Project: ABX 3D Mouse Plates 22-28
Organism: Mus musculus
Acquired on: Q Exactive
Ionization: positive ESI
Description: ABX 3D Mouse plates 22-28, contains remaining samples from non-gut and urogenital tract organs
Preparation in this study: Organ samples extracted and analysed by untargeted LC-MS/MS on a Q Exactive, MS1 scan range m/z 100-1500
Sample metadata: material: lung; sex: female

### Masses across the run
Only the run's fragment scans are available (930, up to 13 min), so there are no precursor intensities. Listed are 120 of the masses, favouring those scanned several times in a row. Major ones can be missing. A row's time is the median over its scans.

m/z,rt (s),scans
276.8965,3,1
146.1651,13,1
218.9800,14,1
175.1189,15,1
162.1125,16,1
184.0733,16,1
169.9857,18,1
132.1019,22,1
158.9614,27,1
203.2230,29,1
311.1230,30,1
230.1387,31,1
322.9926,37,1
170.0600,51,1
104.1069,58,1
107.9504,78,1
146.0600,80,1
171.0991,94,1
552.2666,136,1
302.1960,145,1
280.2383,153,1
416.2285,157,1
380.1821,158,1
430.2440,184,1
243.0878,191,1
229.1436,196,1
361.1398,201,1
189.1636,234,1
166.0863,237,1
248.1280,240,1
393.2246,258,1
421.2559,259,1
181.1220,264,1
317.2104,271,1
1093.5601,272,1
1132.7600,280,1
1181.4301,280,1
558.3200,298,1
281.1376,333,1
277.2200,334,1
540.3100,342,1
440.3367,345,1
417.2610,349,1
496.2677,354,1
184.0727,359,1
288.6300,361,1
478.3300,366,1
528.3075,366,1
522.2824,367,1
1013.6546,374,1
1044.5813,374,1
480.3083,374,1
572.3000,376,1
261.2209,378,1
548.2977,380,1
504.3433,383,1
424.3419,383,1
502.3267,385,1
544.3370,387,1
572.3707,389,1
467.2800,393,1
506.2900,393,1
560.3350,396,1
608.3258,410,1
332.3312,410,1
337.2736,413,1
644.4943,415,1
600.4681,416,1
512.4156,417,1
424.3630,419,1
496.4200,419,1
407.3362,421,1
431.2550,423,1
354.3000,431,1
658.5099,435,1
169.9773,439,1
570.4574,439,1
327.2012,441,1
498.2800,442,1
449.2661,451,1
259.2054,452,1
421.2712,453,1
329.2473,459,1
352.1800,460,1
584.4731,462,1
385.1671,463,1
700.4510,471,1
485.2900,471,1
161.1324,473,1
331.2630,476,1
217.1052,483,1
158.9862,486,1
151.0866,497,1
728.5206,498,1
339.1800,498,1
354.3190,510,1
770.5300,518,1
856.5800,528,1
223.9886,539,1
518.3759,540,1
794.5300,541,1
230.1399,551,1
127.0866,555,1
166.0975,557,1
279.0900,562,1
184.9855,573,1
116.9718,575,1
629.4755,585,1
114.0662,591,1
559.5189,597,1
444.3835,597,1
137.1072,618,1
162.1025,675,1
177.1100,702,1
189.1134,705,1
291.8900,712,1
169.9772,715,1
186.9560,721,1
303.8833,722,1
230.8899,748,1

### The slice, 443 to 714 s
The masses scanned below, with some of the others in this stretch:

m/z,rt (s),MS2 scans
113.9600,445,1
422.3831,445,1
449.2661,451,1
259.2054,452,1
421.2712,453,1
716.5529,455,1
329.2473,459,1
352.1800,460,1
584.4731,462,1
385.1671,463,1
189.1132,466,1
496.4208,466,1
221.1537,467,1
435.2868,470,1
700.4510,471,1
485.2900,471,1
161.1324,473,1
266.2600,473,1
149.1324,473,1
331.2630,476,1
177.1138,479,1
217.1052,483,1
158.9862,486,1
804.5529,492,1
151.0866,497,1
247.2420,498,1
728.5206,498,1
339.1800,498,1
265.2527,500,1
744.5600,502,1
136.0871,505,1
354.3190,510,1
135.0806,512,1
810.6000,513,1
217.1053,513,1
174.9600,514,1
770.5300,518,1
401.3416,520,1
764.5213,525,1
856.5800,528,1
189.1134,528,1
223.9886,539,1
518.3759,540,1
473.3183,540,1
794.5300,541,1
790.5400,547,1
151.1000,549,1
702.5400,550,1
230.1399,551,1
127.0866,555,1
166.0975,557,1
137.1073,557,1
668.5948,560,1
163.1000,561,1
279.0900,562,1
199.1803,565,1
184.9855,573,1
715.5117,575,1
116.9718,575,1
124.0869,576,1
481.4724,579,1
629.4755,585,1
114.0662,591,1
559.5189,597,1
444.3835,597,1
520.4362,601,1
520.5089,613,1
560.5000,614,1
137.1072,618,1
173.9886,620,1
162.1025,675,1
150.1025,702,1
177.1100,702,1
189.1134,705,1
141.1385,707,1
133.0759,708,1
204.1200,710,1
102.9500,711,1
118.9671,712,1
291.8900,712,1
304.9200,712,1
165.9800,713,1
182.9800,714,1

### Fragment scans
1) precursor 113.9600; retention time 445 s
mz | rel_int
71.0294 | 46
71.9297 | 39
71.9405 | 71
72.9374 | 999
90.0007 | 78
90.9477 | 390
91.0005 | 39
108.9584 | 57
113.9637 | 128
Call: Likely inorganic or metal-containing ion.

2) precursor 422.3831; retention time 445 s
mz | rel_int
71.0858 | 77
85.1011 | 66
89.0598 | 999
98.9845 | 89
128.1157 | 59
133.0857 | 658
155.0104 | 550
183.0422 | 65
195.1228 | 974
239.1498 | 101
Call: Tentatively 2-[2-[2-(2-pentadecoxyethoxy)ethoxy]ethoxy]ethanol, CCCCCCCCCCCCCCCOCCOCCOCCOCCO or a related isomer (C23H48O5, [M+NH4]+).
Peaks:
- 195.1228: C8H19O5+
- 85.1011: C6H13+
- 71.0858: C5H11+

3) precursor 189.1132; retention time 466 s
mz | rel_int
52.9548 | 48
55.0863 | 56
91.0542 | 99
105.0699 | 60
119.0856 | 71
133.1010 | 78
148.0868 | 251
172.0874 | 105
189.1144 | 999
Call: Best ion formula, uncertain: C10H13N4+.
Peaks:
- 189.1144: precursor
- 172.0874: C10H10N3+
- 148.0868: C8H10N3+
- 105.0699: C8H9+
- 91.0542: C7H7+

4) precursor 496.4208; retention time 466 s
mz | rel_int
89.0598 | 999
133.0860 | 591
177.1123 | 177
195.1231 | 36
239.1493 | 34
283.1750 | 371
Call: Ion C26H58NO7+, likely [M+NH4]+ of C26H54O7; structure open. Class: Organooxygen compounds.
Peaks:
- 283.1750: C12H27O7+

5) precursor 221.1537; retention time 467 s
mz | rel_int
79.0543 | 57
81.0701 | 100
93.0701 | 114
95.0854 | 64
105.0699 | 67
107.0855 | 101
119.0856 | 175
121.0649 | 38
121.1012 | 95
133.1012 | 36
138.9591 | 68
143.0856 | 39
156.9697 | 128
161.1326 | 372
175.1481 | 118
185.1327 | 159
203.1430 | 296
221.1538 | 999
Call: Ion formula C14H21O2+; adduct and structure open.
Peaks:
- 221.1538: precursor
- 203.1430: C14H19O+
- 185.1327: C14H17+
- 175.1481: C13H19+
- 161.1326: C12H17+
- 143.0856: C11H11+
- 133.1012: C10H13+
- 121.1012: C9H13+
- 121.0649: C8H9O+
- 119.0856: C9H11+
- 107.0855: C8H11+
- 105.0699: C8H9+
- 95.0854: C7H11+
- 93.0701: C7H9+
- 81.0701: C6H9+
- 79.0543: C6H7+

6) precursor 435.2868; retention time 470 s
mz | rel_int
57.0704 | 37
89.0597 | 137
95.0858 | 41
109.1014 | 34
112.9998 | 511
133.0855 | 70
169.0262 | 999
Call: Ion C22H44O6P+, likely [M+H]+ of C22H43O6P; structure open.
Peaks:
- 169.0262: C4H10O5P+
- 112.9998: CH6O4P+
- 95.0858: C7H11+
Candidates for C22H43O6P [M+H]+, with the chance of each:
- CCCCCCCCC=CCCCCCCC=COCC(O)COP(=O)(O)OC (in silico): 15%
- something else: 85%

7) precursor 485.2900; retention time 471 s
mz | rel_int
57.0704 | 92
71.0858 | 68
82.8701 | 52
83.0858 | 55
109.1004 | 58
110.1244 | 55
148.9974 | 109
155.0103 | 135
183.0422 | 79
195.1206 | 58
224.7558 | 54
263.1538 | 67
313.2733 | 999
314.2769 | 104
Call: Fragments with one fitting formula: 83.0858 C6H11+, 71.0858 C5H11+, 57.0704 C4H9+.

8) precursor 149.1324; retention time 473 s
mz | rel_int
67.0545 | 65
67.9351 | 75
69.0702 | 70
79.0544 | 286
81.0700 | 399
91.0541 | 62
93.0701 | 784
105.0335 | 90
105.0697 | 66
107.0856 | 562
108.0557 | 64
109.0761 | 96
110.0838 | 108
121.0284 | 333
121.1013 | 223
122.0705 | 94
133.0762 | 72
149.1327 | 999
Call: Ion formula C11H17+; adduct and structure open.
Peaks:
- 149.1327: precursor
- 121.1013: C9H13+
- 107.0856: C8H11+
- 105.0697: C8H9+
- 93.0701: C7H9+
- 91.0541: C7H7+
- 81.0700: C6H9+
- 79.0544: C6H7+
- 69.0702: C5H9+
- 67.0545: C5H7+

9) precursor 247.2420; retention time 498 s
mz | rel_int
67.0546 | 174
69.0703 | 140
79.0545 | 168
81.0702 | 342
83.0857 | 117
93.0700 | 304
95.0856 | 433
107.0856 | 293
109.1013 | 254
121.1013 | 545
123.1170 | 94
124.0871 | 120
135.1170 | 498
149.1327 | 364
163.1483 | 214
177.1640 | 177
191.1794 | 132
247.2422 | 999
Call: Ion formula C18H31+; adduct and structure open.
Peaks:
- 247.2422: precursor
- 191.1794: C14H23+
- 177.1640: C13H21+
- 163.1483: C12H19+
- 149.1327: C11H17+
- 135.1170: C10H15+
- 123.1170: C9H15+
- 121.1013: C9H13+
- 109.1013: C8H13+
- 107.0856: C8H11+
- 95.0856: C7H11+
- 93.0700: C7H9+
- 83.0857: C6H11+
- 81.0702: C6H9+
- 79.0545: C6H7+
- 69.0703: C5H9+
- 67.0546: C5H7+

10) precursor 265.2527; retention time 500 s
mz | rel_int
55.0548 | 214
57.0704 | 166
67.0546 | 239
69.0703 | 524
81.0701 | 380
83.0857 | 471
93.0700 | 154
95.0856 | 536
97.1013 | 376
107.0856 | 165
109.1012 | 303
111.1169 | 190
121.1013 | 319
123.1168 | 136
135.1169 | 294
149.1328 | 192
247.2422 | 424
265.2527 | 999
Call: [M+H-H2O]+ of FA 18:1, C18H34O2; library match, given at the level the spectrum supports. Belongs to fatty acid.
Peaks:
- 265.2527: precursor
- 247.2422: C18H31+
- 149.1328: C11H17+
- 135.1169: C10H15+
- 123.1168: C9H15+
- 121.1013: C9H13+
- 111.1169: C8H15+
- 109.1012: C8H13+
- 107.0856: C8H11+
- 97.1013: C7H13+
- 95.0856: C7H11+
- 93.0700: C7H9+
- 83.0857: C6H11+
- 81.0701: C6H9+
- 69.0703: C5H9+
- 67.0546: C5H7+
- 57.0704: C4H9+
- 55.0548: C4H7+

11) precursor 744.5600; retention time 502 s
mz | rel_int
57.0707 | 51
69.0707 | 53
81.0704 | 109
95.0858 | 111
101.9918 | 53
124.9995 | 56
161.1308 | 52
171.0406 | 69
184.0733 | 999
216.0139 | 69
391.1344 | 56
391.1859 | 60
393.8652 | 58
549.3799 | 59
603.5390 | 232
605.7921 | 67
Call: Fragments with one fitting formula: 171.0406 C6H7N2O4+, 95.0858 C7H11+, 81.0704 C6H9+.

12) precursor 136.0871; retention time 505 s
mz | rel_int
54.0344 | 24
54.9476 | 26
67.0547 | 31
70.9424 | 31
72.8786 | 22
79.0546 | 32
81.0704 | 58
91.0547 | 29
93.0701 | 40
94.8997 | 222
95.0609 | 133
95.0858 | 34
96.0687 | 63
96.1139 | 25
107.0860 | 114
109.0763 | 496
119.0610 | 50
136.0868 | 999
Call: Ion formula C7H10N3+; adduct and structure open.
Peaks:
- 136.0868: precursor
- 119.0610: C7H7N2+
- 109.0763: C6H9N2+
- 95.0609: C5H7N2+
- 81.0704: C6H9+
- 79.0546: C6H7+
- 67.0547: C5H7+
- 54.0344: C3H4N+

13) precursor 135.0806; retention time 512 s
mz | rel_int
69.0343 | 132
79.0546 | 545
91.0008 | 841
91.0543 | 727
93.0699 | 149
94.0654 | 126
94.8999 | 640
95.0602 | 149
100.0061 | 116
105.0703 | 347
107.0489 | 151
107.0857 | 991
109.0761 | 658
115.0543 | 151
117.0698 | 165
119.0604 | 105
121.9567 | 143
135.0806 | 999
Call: Ion formula C9H11O+; adduct and structure open.
Peaks:
- 135.0806: precursor
- 117.0698: C9H9+
- 107.0857: C8H11+
- 107.0489: C7H7O+
- 105.0703: C8H9+
- 93.0699: C7H9+
- 91.0543: C7H7+
- 79.0546: C6H7+
- 69.0343: C4H5O+

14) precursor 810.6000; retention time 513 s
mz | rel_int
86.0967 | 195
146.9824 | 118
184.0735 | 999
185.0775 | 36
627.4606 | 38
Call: Ion C46H85NO8P+, likely [M+H]+ of C46H84NO8P; structure open. Class: Glycerophospholipids.
Peaks:
- 184.0735: C5H15NO4P+
- 86.0967: C5H12N+

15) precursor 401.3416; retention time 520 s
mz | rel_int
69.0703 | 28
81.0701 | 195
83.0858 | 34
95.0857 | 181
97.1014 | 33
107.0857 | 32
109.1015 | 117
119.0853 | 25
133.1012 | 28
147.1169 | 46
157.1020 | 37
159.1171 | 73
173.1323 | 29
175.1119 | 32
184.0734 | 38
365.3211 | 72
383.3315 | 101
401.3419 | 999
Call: Ion formula C27H45O2+; adduct and structure open. Class: Steroids and steroid derivatives.
Peaks:
- 401.3419: precursor
- 383.3315: C27H43O+
- 365.3211: C27H41+
- 175.1119: C12H15O+
- 173.1323: C13H17+
- 159.1171: C12H15+
- 157.1020: C12H13+
- 147.1169: C11H15+
- 133.1012: C10H13+
- 119.0853: C9H11+
- 109.1015: C8H13+
- 107.0857: C8H11+
- 97.1014: C7H13+
- 95.0857: C7H11+
- 83.0858: C6H11+
- 81.0701: C6H9+
- 69.0703: C5H9+

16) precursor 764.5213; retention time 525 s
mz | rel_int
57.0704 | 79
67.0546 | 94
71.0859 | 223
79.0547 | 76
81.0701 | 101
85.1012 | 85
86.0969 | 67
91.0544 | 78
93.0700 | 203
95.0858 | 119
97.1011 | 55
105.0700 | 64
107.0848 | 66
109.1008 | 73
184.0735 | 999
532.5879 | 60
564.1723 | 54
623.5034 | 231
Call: Ion formula C43H75NO8P+; adduct and structure open. Class: Glycerophospholipids.
Peaks:
- 623.5034: C41H67O4+
- 184.0735: C5H15NO4P+
- 109.1008: C8H13+
- 107.0848: C8H11+
- 105.0700: C8H9+
- 97.1011: C7H13+
- 95.0858: C7H11+
- 93.0700: C7H9+
- 91.0544: C7H7+
- 86.0969: C5H12N+
- 85.1012: C6H13+
- 81.0701: C6H9+
- 79.0547: C6H7+
- 71.0859: C5H11+
- 67.0546: C5H7+
- 57.0704: C4H9+

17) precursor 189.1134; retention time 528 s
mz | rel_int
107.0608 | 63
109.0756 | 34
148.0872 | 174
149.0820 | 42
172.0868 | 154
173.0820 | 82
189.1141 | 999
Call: Ion formula C10H13N4+; adduct and structure open.
Peaks:
- 189.1141: precursor
- 173.0820: C9H9N4+
- 172.0868: C10H10N3+
- 149.0820: C7H9N4+
- 148.0872: C8H10N3+
- 109.0756: C6H9N2+
- 107.0608: C6H7N2+

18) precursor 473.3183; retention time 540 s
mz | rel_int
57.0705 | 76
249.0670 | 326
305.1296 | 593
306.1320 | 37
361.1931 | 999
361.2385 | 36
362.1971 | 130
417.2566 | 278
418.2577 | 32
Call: Ion C29H46O3P+, likely [M+H]+ of C29H45O3P; structure open. Class: Benzene and substituted derivatives.
Peaks:
- 417.2566: C25H38O3P+
- 361.1931: C21H30O3P+
- 305.1296: C17H22O3P+
- 249.0670: C13H14O3P+
- 57.0705: C4H9+
Candidates for C29H45O3P [M+H]+, with the chance of each:
- CC(C)(C)c1ccc(OP(C)(=O)Oc2ccc(C(C)(C)C)cc2C(C)(C)C)c(C(C)(C)C)c1: 25%
- bis(2,4-ditert-butylphenyl) methyl phosphite, COP(Oc1ccc(C(C)(C)C)cc1C(C)(C)C)Oc1ccc(C(C)(C)C)cc1C(C)(C)C: 14%
- Cc1cc(C(C)(C)C)c(OP(O)Oc2ccc(C(C)(C)C)cc2C(C)(C)C)c(C(C)(C)C)c1: 11%
- something else: 50%

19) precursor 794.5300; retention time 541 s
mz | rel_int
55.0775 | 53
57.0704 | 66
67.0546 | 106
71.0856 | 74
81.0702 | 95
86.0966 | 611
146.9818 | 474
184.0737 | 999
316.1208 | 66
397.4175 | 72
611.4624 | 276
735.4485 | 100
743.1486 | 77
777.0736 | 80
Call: Best ion formula, uncertain: C42H78NNaO9P+.
Peaks:
- 611.4624: C37H64NaO5+
- 146.9818: C2H5NaO4P+
- 86.0966: C5H12N+
- 81.0702: C6H9+
- 71.0856: C5H11+
- 67.0546: C5H7+
- 57.0704: C4H9+

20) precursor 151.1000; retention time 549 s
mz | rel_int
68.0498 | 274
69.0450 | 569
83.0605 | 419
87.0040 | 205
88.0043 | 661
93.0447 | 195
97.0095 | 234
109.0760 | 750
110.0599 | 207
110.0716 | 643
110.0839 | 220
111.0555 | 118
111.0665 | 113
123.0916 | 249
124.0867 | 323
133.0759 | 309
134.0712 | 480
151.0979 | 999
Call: Ion formula C7H11N4+; adduct and structure open.
Peaks:
- 151.0979: precursor
- 134.0712: C7H8N3+
- 124.0867: C6H10N3+
- 111.0665: C4H7N4+
- 110.0716: C5H8N3+
- 109.0760: C6H9N2+
- 93.0447: C5H5N2+
- 83.0605: C4H7N2+
- 69.0450: C3H5N2+
- 68.0498: C4H6N+

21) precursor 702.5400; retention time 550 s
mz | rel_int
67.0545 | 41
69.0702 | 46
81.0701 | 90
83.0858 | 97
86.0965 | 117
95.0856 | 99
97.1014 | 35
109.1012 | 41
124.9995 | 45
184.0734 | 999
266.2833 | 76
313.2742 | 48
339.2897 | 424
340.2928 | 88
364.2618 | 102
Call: Ion formula C39H77NO7P+; adduct and structure open. Class: Glycerophospholipids.
Peaks:
- 364.2618: C18H39NO4P+
- 339.2897: C21H39O3+
- 313.2742: C19H37O3+
- 184.0734: C5H15NO4P+
- 124.9995: C2H6O4P+
- 109.1012: C8H13+
- 95.0856: C7H11+
- 86.0965: C5H12N+
- 83.0858: C6H11+
- 81.0701: C6H9+
- 69.0702: C5H9+
- 67.0545: C5H7+

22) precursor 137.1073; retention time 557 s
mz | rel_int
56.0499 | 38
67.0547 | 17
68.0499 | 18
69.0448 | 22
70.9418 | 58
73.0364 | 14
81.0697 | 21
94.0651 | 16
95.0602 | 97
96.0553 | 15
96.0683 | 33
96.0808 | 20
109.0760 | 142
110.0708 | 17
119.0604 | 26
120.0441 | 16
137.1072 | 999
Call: Ion formula C8H13N2+; adduct and structure open.
Peaks:
- 137.1072: precursor
- 109.0760: C6H9N2+
- 96.0808: C6H10N+
- 95.0602: C5H7N2+
- 94.0651: C6H8N+
- 81.0697: C6H9+
- 69.0448: C3H5N2+
- 68.0499: C4H6N+
- 67.0547: C5H7+
- 56.0499: C3H6N+
Candidates for C8H12N2 [M+H]+, with the chance of each:
- 2-ethyl-3,5-dimethylpyrazine, CCc1ncc(C)nc1C: 13%
- 2,3,5,6-Tetramethylpyrazine, Cc1nc(C)c(C)nc1C: 6%
- 3-Ethyl-2,5-dimethylpyrazine, CCc1nc(C)cnc1C: 6%
- 2-Isopropyl-5-methylpyrazine, Cc1cnc(C(C)C)cn1: 4%
- 5-Ethyl-2,3-dimethylpyrazine, CCc1cnc(C)c(C)n1: 3%
- something else: 68%

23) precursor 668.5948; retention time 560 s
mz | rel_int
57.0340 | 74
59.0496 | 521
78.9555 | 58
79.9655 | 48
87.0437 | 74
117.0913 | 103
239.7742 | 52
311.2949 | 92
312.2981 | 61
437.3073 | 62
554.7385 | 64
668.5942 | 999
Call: Probably Cer 42:3;O2, C42H79NO3, as [M+Na]+. This ion alone may not settle the call.
Peaks:
- 668.5942: precursor
- 311.2949: C20H39O2+
- 117.0913: C6H13O2+
- 87.0437: C4H7O2+
- 59.0496: C3H7O+
- 57.0340: C3H5O+

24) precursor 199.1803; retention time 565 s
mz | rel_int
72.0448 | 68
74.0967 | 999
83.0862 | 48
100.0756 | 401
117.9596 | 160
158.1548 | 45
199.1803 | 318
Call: Ion C11H23N2O+, likely [M+H]+ of C11H22N2O; structure open. Class: Organic carbonic acids and derivatives.
Peaks:
- 199.1803: precursor
- 158.1548: C9H20NO+
- 100.0756: C5H10NO+
- 83.0862: C6H11+
- 74.0967: C4H12N+
- 72.0448: C3H6NO+
Candidates for C11H22N2O [M+H]+, with the chance of each:
- 3-cyclohexyl-1,1-diethylurea, CCN(CC)C(=O)NC1CCCCC1: 35%
- something else: 65%

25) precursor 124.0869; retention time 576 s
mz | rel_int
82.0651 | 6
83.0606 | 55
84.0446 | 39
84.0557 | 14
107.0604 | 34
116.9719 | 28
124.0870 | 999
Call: Ion formula C6H10N3+; adduct and structure open. Class: Diazines.
Peaks:
- 124.0870: precursor
- 107.0604: C6H7N2+
- 84.0557: C3H6N3+
- 83.0606: C4H7N2+
- 82.0651: C5H8N+

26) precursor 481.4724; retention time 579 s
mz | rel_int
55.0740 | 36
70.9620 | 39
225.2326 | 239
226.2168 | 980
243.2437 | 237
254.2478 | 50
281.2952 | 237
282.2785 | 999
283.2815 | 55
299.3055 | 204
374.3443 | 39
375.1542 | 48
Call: Ion C30H61N2O2+, likely [M+H]+ of C30H60N2O2; structure open.
Peaks:
- 299.3055: C18H39N2O+
- 282.2785: C18H36NO+
- 281.2952: C18H37N2+
- 254.2478: C16H32NO+
- 243.2437: C14H31N2O+
- 226.2168: C14H28NO+
- 225.2326: C14H29N2+
Candidates for C30H60N2O2 [M+H]+, with the chance of each:
- CCCCCCCCCCCCCCCC(=O)NCCNC(=O)CCCCCCCCCCC (in silico): 18%
- something else: 82%

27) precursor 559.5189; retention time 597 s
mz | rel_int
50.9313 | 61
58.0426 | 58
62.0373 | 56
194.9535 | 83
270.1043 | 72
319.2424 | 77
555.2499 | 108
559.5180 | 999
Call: Best ion formula, uncertain: C34H68N2NaO2+. This ion alone may not settle the call.

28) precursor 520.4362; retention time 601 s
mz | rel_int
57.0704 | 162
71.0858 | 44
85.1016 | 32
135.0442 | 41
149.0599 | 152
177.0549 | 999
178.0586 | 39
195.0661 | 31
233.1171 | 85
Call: Ion C32H58NO4+, likely [M+NH4]+ of C32H54O4; structure open.
Peaks:
- 233.1171: C14H17O3+
- 177.0549: C10H9O3+
- 149.0599: C9H9O2+
- 135.0442: C8H7O2+
- 71.0858: C5H11+
- 57.0704: C4H9+

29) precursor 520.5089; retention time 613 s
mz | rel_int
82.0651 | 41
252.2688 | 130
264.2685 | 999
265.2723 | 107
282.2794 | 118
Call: ceramide; Cer 18:1;O2/16:0; C34H67NO3; [M+H-H2O]+.
Peaks:
- 282.2794: C18H36NO+
- 264.2685: C18H34N+
- 252.2688: C17H34N+
- 82.0651: C5H8N+

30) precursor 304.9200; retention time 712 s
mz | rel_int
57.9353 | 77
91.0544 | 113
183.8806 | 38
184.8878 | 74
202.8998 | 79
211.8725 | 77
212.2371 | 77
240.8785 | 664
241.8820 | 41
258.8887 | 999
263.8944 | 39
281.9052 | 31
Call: Likely inorganic or metal-containing ion.

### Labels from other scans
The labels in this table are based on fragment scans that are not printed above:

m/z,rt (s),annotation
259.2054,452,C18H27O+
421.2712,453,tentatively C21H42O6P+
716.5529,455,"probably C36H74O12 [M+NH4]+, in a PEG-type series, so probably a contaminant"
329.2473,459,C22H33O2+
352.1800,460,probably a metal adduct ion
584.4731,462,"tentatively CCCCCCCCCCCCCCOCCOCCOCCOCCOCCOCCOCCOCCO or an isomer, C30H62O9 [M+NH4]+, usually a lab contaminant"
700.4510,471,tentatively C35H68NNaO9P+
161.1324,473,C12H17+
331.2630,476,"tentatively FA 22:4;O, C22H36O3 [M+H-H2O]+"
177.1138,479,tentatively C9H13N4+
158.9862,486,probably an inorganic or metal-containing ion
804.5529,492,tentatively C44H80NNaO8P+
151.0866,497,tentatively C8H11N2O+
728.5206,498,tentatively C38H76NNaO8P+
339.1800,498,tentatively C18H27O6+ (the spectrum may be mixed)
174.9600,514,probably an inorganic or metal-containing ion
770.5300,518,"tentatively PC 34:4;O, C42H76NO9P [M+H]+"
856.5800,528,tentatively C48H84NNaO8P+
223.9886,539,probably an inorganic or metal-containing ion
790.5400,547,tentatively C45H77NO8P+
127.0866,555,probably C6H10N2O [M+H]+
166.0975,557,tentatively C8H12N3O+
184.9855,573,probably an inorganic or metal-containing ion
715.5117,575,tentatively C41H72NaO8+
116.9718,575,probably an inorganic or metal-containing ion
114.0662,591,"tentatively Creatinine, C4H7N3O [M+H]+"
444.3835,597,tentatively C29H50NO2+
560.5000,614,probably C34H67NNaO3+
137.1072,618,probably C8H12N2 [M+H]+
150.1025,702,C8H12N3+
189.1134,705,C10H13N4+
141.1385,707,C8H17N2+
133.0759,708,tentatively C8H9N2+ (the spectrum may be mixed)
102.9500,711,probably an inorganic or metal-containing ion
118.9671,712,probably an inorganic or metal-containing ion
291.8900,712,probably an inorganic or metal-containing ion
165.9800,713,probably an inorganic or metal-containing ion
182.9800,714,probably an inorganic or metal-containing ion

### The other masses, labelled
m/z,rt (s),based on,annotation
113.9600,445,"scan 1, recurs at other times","probably an inorganic or metal-containing ion (perhaps background, or a peak's tail)"
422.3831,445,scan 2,"tentatively 2-[2-[2-(2-pentadecoxyethoxy)ethoxy]ethoxy]ethanol or an isomer, C23H48O5 [M+NH4]+, usually a lab contaminant"
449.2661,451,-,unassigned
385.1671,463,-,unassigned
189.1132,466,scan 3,tentatively C10H13N4+
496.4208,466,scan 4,"probably C26H54O7 [M+NH4]+, in a PEG-type series, so probably a contaminant"
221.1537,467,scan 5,C14H21O2+
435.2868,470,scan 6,probably C22H43O6P [M+H]+
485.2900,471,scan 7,unassigned
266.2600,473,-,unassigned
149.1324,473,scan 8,C11H17+
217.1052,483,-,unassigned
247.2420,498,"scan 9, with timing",probably [M+H-2H2O]+ of the molecule that gives 265.2527 (putatively FA 18:1)
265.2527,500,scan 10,"putatively FA 18:1, C18H34O2 [M+H-H2O]+"
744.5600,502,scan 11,unassigned
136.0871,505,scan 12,C7H10N3+
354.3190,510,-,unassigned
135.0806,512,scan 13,C9H11O+
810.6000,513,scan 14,probably C46H84NO8P [M+H]+
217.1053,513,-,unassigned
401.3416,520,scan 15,C27H45O2+
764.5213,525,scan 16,C43H75NO8P+
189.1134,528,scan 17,C10H13N4+
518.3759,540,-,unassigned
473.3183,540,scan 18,probably C29H45O3P [M+H]+
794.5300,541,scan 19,tentatively C42H78NNaO9P+
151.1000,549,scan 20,C7H11N4+
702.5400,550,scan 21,C39H77NO7P+
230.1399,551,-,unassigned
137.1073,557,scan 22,C8H13N2+
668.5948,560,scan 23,"likely Cer 42:3;O2, C42H79NO3 [M+Na]+"
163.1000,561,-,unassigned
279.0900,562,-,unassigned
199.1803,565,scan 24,probably C11H22N2O [M+H]+
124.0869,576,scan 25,C6H10N3+
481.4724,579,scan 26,probably C30H60N2O2 [M+H]+
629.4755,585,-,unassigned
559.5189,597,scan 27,tentatively C34H68N2NaO2+
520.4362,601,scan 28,probably C32H54O4 [M+NH4]+
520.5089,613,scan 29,"Cer 18:1;O2/16:0, C34H67NO3 [M+H-H2O]+"
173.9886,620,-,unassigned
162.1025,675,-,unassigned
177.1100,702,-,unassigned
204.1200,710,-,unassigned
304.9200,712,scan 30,probably an inorganic or metal-containing ion

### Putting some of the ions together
- At 500 s, 2 masses probably come from one molecule, putatively FA 18:1 (C18H34O2): 265.2527 [M+H-H2O]+ and 247.2420 [M+H-2H2O]+.